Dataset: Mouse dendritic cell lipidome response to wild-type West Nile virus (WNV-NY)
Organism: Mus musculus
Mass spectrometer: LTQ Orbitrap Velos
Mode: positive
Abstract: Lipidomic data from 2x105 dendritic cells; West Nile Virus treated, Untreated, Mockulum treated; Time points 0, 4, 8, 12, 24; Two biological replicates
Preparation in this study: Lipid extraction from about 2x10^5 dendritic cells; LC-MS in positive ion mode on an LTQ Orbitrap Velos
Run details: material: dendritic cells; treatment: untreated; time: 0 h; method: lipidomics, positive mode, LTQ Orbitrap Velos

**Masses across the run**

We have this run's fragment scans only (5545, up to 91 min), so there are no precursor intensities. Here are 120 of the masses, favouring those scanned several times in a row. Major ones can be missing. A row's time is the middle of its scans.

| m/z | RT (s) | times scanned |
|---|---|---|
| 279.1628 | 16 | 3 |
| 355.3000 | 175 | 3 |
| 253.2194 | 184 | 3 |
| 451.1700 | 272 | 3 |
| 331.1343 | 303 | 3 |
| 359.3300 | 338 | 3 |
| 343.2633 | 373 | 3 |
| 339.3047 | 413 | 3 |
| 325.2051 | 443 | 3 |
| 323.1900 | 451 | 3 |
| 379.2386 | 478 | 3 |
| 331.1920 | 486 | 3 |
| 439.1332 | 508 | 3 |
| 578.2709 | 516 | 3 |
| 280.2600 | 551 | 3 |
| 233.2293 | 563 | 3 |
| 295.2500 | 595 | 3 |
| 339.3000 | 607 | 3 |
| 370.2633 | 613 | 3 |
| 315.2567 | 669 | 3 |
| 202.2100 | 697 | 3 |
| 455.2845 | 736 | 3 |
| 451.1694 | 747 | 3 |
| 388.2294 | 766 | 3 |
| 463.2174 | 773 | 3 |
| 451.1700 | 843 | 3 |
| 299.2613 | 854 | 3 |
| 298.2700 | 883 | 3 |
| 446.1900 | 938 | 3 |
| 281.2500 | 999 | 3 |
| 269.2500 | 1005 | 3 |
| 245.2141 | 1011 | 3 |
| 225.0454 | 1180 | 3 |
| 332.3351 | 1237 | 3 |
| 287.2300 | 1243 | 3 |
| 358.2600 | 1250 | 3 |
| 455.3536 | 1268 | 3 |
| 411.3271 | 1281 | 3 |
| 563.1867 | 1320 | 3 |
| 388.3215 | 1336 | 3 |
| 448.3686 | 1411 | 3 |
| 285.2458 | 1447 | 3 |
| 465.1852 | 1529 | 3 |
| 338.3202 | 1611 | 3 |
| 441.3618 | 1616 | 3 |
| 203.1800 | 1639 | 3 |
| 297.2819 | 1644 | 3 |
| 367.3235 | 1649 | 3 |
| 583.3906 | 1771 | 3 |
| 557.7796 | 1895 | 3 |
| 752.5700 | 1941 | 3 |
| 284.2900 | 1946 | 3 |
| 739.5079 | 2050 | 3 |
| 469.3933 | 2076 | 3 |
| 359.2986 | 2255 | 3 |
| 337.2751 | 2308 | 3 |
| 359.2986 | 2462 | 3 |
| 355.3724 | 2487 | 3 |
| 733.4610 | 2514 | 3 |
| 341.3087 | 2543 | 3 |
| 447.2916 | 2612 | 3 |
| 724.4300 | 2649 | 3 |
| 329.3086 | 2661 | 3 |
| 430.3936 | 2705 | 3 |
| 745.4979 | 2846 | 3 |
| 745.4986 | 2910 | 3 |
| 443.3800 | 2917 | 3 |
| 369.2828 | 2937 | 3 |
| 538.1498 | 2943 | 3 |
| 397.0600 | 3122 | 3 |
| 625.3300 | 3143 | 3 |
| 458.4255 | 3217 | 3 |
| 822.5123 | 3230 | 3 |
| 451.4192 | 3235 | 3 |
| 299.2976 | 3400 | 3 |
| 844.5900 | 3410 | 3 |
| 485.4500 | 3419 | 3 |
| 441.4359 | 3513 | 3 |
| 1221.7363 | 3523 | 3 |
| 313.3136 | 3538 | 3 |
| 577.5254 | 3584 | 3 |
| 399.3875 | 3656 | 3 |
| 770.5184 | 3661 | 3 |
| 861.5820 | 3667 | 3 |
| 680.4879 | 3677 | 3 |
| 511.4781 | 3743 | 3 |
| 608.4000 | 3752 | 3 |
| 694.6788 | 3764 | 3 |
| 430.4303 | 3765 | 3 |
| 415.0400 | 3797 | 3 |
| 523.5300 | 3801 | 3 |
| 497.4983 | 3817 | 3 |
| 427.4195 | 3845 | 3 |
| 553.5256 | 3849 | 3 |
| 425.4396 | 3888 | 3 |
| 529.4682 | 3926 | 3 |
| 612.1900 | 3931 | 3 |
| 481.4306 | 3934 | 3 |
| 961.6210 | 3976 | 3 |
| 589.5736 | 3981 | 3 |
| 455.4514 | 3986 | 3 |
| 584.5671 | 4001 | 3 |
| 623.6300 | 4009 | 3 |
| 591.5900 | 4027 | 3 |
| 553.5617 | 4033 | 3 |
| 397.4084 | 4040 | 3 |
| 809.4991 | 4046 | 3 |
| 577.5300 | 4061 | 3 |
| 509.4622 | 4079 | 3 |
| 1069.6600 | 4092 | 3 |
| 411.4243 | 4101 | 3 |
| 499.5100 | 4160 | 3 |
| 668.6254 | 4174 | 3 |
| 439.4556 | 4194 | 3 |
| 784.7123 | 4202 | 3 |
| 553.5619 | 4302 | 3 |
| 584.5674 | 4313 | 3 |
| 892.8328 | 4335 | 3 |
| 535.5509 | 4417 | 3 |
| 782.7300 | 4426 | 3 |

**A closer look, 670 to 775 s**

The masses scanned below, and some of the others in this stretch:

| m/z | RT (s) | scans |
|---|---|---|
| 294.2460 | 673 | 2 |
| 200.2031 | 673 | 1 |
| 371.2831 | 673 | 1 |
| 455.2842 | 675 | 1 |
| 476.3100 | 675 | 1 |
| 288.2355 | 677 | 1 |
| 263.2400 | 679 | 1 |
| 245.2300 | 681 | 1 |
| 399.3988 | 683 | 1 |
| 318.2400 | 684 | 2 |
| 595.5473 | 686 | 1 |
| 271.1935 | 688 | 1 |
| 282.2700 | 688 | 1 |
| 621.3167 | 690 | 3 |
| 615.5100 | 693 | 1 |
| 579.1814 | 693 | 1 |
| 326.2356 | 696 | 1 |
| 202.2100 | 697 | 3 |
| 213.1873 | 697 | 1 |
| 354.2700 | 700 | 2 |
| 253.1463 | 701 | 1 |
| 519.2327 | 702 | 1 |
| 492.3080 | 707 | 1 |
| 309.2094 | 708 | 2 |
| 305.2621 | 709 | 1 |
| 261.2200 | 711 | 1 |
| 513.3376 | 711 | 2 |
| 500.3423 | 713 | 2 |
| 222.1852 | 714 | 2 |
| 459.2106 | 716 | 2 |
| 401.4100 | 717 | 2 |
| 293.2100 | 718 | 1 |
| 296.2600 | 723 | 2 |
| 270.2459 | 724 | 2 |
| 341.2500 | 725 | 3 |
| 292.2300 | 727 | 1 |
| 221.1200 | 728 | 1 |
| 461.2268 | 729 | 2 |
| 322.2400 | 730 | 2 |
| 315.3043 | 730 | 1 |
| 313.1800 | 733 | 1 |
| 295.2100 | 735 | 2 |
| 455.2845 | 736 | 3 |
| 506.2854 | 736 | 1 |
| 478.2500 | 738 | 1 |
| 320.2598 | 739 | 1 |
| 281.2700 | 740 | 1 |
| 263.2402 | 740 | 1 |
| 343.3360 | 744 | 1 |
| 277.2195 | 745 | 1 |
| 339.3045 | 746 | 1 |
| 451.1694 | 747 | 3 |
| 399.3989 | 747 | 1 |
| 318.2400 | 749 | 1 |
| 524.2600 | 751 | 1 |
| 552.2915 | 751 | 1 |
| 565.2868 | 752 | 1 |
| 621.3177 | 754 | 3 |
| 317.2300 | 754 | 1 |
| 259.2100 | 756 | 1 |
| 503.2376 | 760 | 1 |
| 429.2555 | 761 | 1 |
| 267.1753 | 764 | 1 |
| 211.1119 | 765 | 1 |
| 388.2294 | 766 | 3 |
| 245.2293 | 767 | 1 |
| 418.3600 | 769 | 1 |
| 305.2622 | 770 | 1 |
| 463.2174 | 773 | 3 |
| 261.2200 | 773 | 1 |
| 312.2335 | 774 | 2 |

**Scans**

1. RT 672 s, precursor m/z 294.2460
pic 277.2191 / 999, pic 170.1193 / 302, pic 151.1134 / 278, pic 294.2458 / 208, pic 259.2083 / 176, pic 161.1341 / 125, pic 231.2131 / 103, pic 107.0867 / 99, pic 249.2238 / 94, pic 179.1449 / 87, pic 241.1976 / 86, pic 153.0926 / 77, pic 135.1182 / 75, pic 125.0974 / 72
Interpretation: Tentative composition C18H32NO2+. Estimated probability 0.80.
Peaks:
- 294.2458 C18H32NO2+ precursor
- 277.2191 C18H29O2+ loss of NH3
- 259.2083 C18H27O+ loss of H2O + NH3
- 249.2238 C17H29O+ loss of CH3NO
- 241.1976 C18H25+ loss of 2 H2O + NH3
- 231.2131 C17H27+ loss of CH5NO2
- 179.1449 C12H19O+
- 170.1193 C9H16NO2+
- 161.1341 C12H17+
- 153.0926 C9H13O2+
- 151.1134 C10H15O+
- 135.1182 C10H15+
- 125.0974 C8H13O+
- 107.0867 C8H11+

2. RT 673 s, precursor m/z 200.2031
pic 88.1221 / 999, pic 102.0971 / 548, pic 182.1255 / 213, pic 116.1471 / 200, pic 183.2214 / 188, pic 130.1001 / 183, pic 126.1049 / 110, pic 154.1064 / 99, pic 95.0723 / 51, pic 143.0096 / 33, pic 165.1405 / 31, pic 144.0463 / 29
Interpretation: Tentative composition C12H26NO+. This scan alone may not settle the call. Much of the strong signal is not assigned to this ion.

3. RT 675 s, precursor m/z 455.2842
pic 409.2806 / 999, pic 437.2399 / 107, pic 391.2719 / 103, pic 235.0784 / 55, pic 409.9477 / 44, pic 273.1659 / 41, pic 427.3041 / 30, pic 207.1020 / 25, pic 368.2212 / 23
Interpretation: Tentative composition C28H39O5+. This scan alone may not settle the call. Estimated probability 0.76.
Peaks:
- 409.2806 C27H37O3+ loss of CH2O2
- 391.2719 C27H35O2+ loss of CH2O2 + H2O
- 235.0784 C16H11O2+

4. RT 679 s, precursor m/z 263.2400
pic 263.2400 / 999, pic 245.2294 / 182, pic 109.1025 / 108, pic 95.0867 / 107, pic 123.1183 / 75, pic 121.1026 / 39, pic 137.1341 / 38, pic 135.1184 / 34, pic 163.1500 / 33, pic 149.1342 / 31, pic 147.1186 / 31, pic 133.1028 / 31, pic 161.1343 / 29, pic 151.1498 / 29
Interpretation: Ion C18H31O+, likely [M+H-H2O]+ of C18H32O2; structure open. Estimated probability 0.82. Class: Fatty Acyls.
Peaks:
- 263.2400 C18H31O+ precursor
- 245.2294 C18H29+ loss of H2O
- 163.1500 C12H19+
- 161.1343 C12H17+
- 151.1498 C11H19+
- 149.1342 C11H17+
- 147.1186 C11H15+
- 137.1341 C10H17+
- 135.1184 C10H15+
- 133.1028 C10H13+
- 123.1183 C9H15+
- 121.1026 C9H13+
- 109.1025 C8H13+
- 95.0867 C7H11+

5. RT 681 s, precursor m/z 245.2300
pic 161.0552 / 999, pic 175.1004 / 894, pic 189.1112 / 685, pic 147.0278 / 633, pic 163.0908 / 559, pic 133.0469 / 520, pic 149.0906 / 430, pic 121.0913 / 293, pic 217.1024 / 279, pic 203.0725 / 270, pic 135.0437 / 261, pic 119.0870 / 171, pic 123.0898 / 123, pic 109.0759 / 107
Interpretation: Tentative composition C18H29+. This scan alone may not settle the call. Much of the strong signal is not assigned to this ion.

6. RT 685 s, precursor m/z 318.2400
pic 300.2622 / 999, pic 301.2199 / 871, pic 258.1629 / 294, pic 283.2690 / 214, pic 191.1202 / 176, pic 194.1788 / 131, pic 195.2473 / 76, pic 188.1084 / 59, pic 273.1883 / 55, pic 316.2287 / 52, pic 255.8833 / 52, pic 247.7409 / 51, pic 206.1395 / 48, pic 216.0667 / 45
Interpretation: Tentative composition C18H33NNaO2+. This ion alone may not settle the call.

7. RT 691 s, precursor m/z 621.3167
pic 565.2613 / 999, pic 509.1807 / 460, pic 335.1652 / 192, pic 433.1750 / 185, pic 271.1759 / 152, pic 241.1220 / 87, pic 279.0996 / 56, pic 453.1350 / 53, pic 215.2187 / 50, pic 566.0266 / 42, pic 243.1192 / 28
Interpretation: Ion formula C33H51O7P2+; adduct and structure open. This scan alone may not settle the call.

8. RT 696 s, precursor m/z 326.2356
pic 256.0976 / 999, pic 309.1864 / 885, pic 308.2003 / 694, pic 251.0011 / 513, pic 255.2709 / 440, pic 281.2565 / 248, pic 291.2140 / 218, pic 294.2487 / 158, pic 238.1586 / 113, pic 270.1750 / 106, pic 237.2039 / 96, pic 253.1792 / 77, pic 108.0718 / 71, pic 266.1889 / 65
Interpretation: Tentative composition C18H32NO4+. This scan alone may not settle the call. Much of the strong signal is not assigned to this ion.

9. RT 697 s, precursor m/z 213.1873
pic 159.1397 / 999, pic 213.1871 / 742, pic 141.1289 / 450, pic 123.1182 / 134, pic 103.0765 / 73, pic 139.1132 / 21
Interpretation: Ion formula C13H25O2+; adduct and structure open. Estimated probability 0.97.
Peaks:
- 213.1871 C13H25O2+ precursor
- 159.1397 C9H19O2+ loss of C4H6
- 141.1289 C9H17O+ loss of C4H8O
- 123.1182 C9H15+ loss of C4H10O2
- 103.0765 C5H11O2+

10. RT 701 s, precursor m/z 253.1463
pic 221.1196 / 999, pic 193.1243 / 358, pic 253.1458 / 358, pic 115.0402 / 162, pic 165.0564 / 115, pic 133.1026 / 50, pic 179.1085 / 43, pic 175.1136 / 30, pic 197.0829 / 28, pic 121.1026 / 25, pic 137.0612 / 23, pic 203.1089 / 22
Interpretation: Ion C14H21O4+, likely [M+H]+ of C14H20O4; structure open. Estimated probability 0.96.
Chance of each structure for C14H20O4 [M+H]+:
- COC(=O)CCC(=O)C1=C(C)C(=O)CCC1(C)C (in silico) (0.09)
- COC(=O)C1(C)CC2C(=O)CC1(C)C(=O)C2(C)C (0.07)
- something else (0.84)
Peaks:
- 253.1458 C14H21O4+ precursor
- 221.1196 C13H17O3+ loss of CH4O
- 193.1243 C12H17O2+ loss of C2H4O2
- 179.1085 C11H15O2+ loss of C3H6O2
- 165.0564 C9H9O3+ loss of C5H12O
- 133.1026 C10H13+
- 115.0402 C5H7O3+

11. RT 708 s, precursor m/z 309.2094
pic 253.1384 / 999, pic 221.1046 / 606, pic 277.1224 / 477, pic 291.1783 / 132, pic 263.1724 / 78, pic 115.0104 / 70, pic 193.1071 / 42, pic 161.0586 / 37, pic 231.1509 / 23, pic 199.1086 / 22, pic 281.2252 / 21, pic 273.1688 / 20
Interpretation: Ion formula C18H29O4+; adduct and structure open. This scan alone may not settle the call. Much of the strong signal is not assigned to this ion.

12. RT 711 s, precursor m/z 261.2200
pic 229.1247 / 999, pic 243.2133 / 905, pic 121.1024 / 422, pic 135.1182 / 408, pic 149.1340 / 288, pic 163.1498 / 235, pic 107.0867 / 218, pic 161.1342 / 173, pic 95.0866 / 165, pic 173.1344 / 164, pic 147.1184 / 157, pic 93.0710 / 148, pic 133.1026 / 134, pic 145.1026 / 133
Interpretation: Ion C18H29O+, likely [M+H]+ of C18H28O; structure open. Estimated probability 0.71.
Peaks:
- 243.2133 C18H27+ loss of H2O
- 173.1344 C13H17+ loss of C5H12O
- 163.1498 C12H19+ loss of C6H10O
- 161.1342 C12H17+
- 149.1340 C11H17+
- 147.1184 C11H15+
- 145.1026 C11H13+
- 135.1182 C10H15+
- 133.1026 C10H13+
- 121.1024 C9H13+
- 107.0867 C8H11+
- 95.0866 C7H11+
- 93.0710 C7H9+

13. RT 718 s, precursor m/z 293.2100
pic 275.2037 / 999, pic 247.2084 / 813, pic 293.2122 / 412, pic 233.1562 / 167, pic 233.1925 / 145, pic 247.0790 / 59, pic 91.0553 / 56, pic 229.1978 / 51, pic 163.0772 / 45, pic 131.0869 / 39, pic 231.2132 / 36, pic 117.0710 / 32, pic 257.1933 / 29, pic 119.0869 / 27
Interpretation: Ion C18H29O3+, likely [M+H]+ of C18H28O3; structure open. Estimated probability 0.76.
Peaks:
- 293.2122 C18H29O3+ precursor
- 275.2037 C18H27O2+ loss of H2O
- 247.2084 C17H27O+ loss of CH2O2
- 233.1925 C16H25O+ loss of C2H4O2
- 233.1562 C15H21O2+ loss of C3H8O
- 229.1978 C17H25+ loss of CH2O2 + H2O
- 163.0772 C10H11O2+
- 91.0553 C7H7+

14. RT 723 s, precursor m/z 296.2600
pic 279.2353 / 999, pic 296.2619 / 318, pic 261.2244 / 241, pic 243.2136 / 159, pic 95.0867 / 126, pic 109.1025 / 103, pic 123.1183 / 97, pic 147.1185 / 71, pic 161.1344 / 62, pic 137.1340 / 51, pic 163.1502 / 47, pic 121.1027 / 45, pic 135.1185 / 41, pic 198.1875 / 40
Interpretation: Tentative composition C18H34NO2+. Estimated probability 0.57.
Peaks:
- 296.2619 C18H34NO2+ precursor
- 279.2353 C18H31O2+ loss of NH3
- 261.2244 C18H29O+ loss of H2O + NH3
- 243.2136 C18H27+ loss of 2 H2O + NH3
- 163.1502 C12H19+
- 161.1344 C12H17+
- 147.1185 C11H15+
- 137.1340 C10H17+
- 135.1185 C10H15+
- 123.1183 C9H15+
- 121.1027 C9H13+
- 109.1025 C8H13+
- 95.0867 C7H11+

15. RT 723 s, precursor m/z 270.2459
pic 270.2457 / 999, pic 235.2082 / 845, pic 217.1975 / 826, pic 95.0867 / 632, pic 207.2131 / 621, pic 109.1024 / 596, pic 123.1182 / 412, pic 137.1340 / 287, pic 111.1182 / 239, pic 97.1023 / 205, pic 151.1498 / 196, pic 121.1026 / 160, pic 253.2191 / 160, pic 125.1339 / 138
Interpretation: Ion formula C16H32NO2+; adduct and structure open. Estimated probability 0.99.
Peaks:
- 270.2457 C16H32NO2+ precursor
- 253.2191 C16H29O2+ loss of NH3
- 235.2082 C16H27O+ loss of H2O + NH3
- 217.1975 C16H25+ loss of 2 H2O + NH3
- 207.2131 C15H27+ loss of CH5NO2
- 151.1498 C11H19+
- 137.1340 C10H17+
- 125.1339 C9H17+
- 123.1182 C9H15+
- 121.1026 C9H13+
- 111.1182 C8H15+
- 109.1024 C8H13+
- 97.1023 C7H13+
- 95.0867 C7H11+

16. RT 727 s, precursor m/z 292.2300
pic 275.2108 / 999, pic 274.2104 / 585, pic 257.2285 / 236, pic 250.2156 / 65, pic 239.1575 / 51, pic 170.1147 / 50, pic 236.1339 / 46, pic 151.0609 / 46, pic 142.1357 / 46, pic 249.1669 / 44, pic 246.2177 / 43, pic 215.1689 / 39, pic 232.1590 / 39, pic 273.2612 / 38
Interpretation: Tentative composition C18H30NO2+. This scan alone may not settle the call. Much of the strong signal is not assigned to this ion.

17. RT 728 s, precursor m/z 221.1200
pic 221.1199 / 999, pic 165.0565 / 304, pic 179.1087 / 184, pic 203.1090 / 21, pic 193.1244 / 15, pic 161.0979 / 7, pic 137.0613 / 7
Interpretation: Ion C13H17O3+, likely [M+H]+ of C13H16O3; structure open. Estimated probability 0.80.
Peaks:
- 221.1199 C13H17O3+ precursor
- 203.1090 C13H15O2+ loss of H2O
- 193.1244 C12H17O2+ loss of CO
- 179.1087 C11H15O2+ loss of C2H2O
- 165.0565 C9H9O3+ loss of C4H8

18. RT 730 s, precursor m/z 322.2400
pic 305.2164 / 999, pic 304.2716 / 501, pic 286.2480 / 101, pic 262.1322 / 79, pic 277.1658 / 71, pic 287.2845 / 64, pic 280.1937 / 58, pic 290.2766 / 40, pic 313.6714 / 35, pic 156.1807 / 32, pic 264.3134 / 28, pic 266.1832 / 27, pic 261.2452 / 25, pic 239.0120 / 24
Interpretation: Ion formula C19H32NO3+; adduct and structure open. This scan alone may not settle the call. Estimated probability 0.93.
Peaks:
- 305.2164 C19H29O3+ loss of NH3
- 280.1937 C16H26NO3+ loss of C3H6

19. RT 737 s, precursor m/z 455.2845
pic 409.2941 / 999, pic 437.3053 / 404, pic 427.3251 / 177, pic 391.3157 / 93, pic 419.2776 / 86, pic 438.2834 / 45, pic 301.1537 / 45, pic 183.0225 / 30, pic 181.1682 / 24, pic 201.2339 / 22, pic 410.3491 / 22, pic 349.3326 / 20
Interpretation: Tentative composition C28H39O5+. This scan alone may not settle the call. Much of the strong signal is not assigned to this ion.

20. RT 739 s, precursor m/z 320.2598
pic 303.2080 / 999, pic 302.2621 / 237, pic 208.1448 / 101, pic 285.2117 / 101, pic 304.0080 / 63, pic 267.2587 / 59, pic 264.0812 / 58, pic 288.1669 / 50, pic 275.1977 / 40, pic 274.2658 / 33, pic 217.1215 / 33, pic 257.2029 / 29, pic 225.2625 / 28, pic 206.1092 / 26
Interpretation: Tentative composition C20H34NO2+. This scan alone may not settle the call.

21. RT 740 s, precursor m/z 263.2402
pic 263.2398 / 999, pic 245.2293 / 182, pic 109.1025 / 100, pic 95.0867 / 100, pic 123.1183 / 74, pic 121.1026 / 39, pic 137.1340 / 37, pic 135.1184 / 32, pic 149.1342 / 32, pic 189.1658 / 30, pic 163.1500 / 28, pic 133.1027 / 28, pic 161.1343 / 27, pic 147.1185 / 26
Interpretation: Ion C18H31O+, likely [M+H-H2O]+ of C18H32O2; structure open. Estimated probability 0.82.
Peaks:
- 263.2398 C18H31O+ precursor
- 245.2293 C18H29+ loss of H2O
- 189.1658 C14H21+ loss of C4H10O
- 163.1500 C12H19+
- 161.1343 C12H17+
- 149.1342 C11H17+
- 147.1185 C11H15+
- 137.1340 C10H17+
- 135.1184 C10H15+
- 133.1027 C10H13+
- 123.1183 C9H15+
- 121.1026 C9H13+
- 109.1025 C8H13+
- 95.0867 C7H11+

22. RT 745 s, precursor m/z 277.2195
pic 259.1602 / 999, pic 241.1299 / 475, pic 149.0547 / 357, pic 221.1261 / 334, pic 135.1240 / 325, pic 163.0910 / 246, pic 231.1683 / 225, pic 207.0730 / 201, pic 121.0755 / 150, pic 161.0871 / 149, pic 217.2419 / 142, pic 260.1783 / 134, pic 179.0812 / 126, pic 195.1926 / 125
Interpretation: Tentative composition C18H29O2+. This scan alone may not settle the call. Much of the strong signal is not assigned to this ion.

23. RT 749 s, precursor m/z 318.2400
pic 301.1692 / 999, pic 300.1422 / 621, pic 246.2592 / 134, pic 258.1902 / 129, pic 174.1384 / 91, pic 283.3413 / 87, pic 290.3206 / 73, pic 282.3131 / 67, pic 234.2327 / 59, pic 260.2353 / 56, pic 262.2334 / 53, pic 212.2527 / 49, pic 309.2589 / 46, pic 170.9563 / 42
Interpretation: Ion formula C18H33NNaO2+; adduct and structure open. This ion alone may not settle the call.

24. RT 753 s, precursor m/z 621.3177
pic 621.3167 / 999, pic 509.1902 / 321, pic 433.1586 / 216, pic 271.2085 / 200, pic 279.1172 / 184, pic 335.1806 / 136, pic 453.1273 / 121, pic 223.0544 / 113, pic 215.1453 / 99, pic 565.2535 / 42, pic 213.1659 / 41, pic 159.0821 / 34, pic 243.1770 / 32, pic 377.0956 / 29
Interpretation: Ion C33H51O7P2+, likely [M+H]+ of C33H50O7P2; structure open. Estimated probability 0.96.
Peaks:
- 621.3167 C33H51O7P2+ precursor
- 565.2535 C29H43O7P2+ loss of C4H8
- 509.1902 C25H35O7P2+
- 453.1273 C21H27O7P2+
- 433.1586 C19H31O7P2+
- 377.0956 C15H23O7P2+
- 271.2085 C19H27O+
- 243.1770 C17H23O+
- 215.1453 C15H19O+
- 213.1659 C16H21+
- 159.0821 C11H11O+

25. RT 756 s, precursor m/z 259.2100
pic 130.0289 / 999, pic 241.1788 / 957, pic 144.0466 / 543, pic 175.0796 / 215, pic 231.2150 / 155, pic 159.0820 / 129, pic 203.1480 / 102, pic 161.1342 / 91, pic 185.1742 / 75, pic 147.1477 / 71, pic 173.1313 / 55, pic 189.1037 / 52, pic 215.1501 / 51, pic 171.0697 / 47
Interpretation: Tentative composition C18H27O+. This scan alone may not settle the call. Much of the strong signal is not assigned to this ion.

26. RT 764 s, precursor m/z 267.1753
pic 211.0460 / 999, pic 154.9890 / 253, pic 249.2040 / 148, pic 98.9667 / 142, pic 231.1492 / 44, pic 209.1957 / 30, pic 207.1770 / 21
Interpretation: Tentative composition C12H28O4P+. This scan alone may not settle the call. Much of the strong signal is not assigned to this ion.

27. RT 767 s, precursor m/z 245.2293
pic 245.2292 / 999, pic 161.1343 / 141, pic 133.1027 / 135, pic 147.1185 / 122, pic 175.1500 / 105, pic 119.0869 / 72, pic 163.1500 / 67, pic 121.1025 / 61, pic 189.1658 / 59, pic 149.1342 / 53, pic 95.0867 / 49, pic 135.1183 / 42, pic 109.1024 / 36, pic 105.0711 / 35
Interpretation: Ion formula C18H29+; adduct and structure open. Estimated probability 0.92.
Peaks:
- 245.2292 C18H29+ precursor
- 189.1658 C14H21+ loss of C4H8
- 175.1500 C13H19+ loss of C5H10
- 163.1500 C12H19+ loss of C6H10
- 161.1343 C12H17+ loss of C6H12
- 149.1342 C11H17+ loss of C7H12
- 147.1185 C11H15+ loss of C7H14
- 135.1183 C10H15+
- 133.1027 C10H13+
- 121.1025 C9H13+
- 119.0869 C9H11+
- 109.1024 C8H13+
- 105.0711 C8H9+
- 95.0867 C7H11+

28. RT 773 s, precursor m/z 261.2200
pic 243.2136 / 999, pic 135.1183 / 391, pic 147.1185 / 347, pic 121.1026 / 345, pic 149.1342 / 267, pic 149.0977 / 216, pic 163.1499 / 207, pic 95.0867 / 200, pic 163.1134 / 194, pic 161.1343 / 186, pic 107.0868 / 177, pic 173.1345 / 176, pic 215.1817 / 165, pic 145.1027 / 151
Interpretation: Tentative composition C18H29O+. Estimated probability 0.76.
Peaks:
- 243.2136 C18H27+ loss of H2O
- 215.1817 C16H23+ loss of C2H6O
- 173.1345 C13H17+ loss of C5H12O
- 163.1499 C12H19+ loss of C6H10O
- 163.1134 C11H15O+ loss of C7H14
- 161.1343 C12H17+
- 149.1342 C11H17+
- 149.0977 C10H13O+
- 147.1185 C11H15+
- 145.1027 C11H13+
- 135.1183 C10H15+
- 121.1026 C9H13+
- 107.0868 C8H11+
- 95.0867 C7H11+

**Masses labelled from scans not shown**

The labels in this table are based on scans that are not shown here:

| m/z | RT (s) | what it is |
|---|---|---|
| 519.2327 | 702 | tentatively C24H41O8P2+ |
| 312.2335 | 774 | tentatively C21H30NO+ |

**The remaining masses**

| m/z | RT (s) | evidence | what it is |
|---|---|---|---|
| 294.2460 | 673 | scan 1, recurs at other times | tentatively C18H32NO2+ (perhaps background, or a peak's tail) |
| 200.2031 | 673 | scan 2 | tentatively C12H26NO+ (the spectrum may be mixed) |
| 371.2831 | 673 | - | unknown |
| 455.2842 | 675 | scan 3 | tentatively C28H39O5+ |
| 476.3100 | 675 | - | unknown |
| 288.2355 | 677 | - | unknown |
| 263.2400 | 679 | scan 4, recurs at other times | probably C18H32O2 [M+H-H2O]+ (perhaps background, or a peak's tail) |
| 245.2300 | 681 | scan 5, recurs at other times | tentatively C18H29+ (the spectrum may be mixed) (perhaps background, or a peak's tail) |
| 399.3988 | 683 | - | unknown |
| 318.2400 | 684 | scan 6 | tentatively C18H33NNaO2+ |
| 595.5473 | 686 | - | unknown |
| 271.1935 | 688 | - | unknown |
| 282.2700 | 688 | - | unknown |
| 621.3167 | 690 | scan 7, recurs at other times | probably C33H51O7P2+ (perhaps background, or a peak's tail) |
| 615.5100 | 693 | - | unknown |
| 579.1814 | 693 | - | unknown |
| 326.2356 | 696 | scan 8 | tentatively C18H32NO4+ (the spectrum may be mixed) |
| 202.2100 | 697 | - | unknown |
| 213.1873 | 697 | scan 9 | C13H25O2+ |
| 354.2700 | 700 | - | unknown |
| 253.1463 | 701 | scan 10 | probably C14H20O4 [M+H]+ |
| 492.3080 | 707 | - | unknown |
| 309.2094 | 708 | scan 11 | probably C18H29O4+ (the spectrum may be mixed) |
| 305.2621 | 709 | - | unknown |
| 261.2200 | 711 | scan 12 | probably C18H28O [M+H]+ |
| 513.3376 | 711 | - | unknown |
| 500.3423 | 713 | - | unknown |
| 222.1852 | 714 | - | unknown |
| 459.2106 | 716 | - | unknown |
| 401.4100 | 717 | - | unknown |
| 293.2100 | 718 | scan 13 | probably C18H28O3 [M+H]+ |
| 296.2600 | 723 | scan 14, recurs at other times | tentatively C18H34NO2+ (perhaps background, or a peak's tail) |
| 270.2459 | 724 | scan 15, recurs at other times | C16H32NO2+ (perhaps background, or a peak's tail) |
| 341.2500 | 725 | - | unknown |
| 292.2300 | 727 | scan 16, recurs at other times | tentatively C18H30NO2+ (the spectrum may be mixed) (perhaps background, or a peak's tail) |
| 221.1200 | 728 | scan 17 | probably C13H16O3 [M+H]+ |
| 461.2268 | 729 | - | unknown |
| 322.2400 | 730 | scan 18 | probably C19H32NO3+ |
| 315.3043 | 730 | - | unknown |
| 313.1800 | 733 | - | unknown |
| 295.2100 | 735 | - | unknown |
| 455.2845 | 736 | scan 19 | tentatively C28H39O5+ (the spectrum may be mixed) |
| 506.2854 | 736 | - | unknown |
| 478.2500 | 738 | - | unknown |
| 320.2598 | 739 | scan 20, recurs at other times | tentatively C20H34NO2+ (perhaps background, or a peak's tail) |
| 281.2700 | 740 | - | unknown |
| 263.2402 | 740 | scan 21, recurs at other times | probably C18H32O2 [M+H-H2O]+ (perhaps background, or a peak's tail) |
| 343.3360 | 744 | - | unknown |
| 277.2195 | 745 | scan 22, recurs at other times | tentatively C18H29O2+ (the spectrum may be mixed) (perhaps background, or a peak's tail) |
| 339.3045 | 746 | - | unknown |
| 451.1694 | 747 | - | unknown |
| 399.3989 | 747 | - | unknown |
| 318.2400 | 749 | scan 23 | probably C18H33NNaO2+ |
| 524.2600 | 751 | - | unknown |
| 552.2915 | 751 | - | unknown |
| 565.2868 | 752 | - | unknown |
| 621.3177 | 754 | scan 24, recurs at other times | probably C33H50O7P2 [M+H]+ (perhaps background, or a peak's tail) |
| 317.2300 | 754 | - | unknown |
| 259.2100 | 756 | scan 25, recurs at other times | tentatively C18H27O+ (the spectrum may be mixed) (perhaps background, or a peak's tail) |
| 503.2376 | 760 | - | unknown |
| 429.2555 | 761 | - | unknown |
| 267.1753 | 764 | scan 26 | tentatively C12H28O4P+ (the spectrum may be mixed) |
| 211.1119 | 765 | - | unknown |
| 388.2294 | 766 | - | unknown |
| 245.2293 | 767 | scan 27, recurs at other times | C18H29+ (perhaps background, or a peak's tail) |
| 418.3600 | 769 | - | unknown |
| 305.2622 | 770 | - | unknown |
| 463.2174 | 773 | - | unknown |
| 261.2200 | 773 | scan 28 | tentatively C18H29O+ |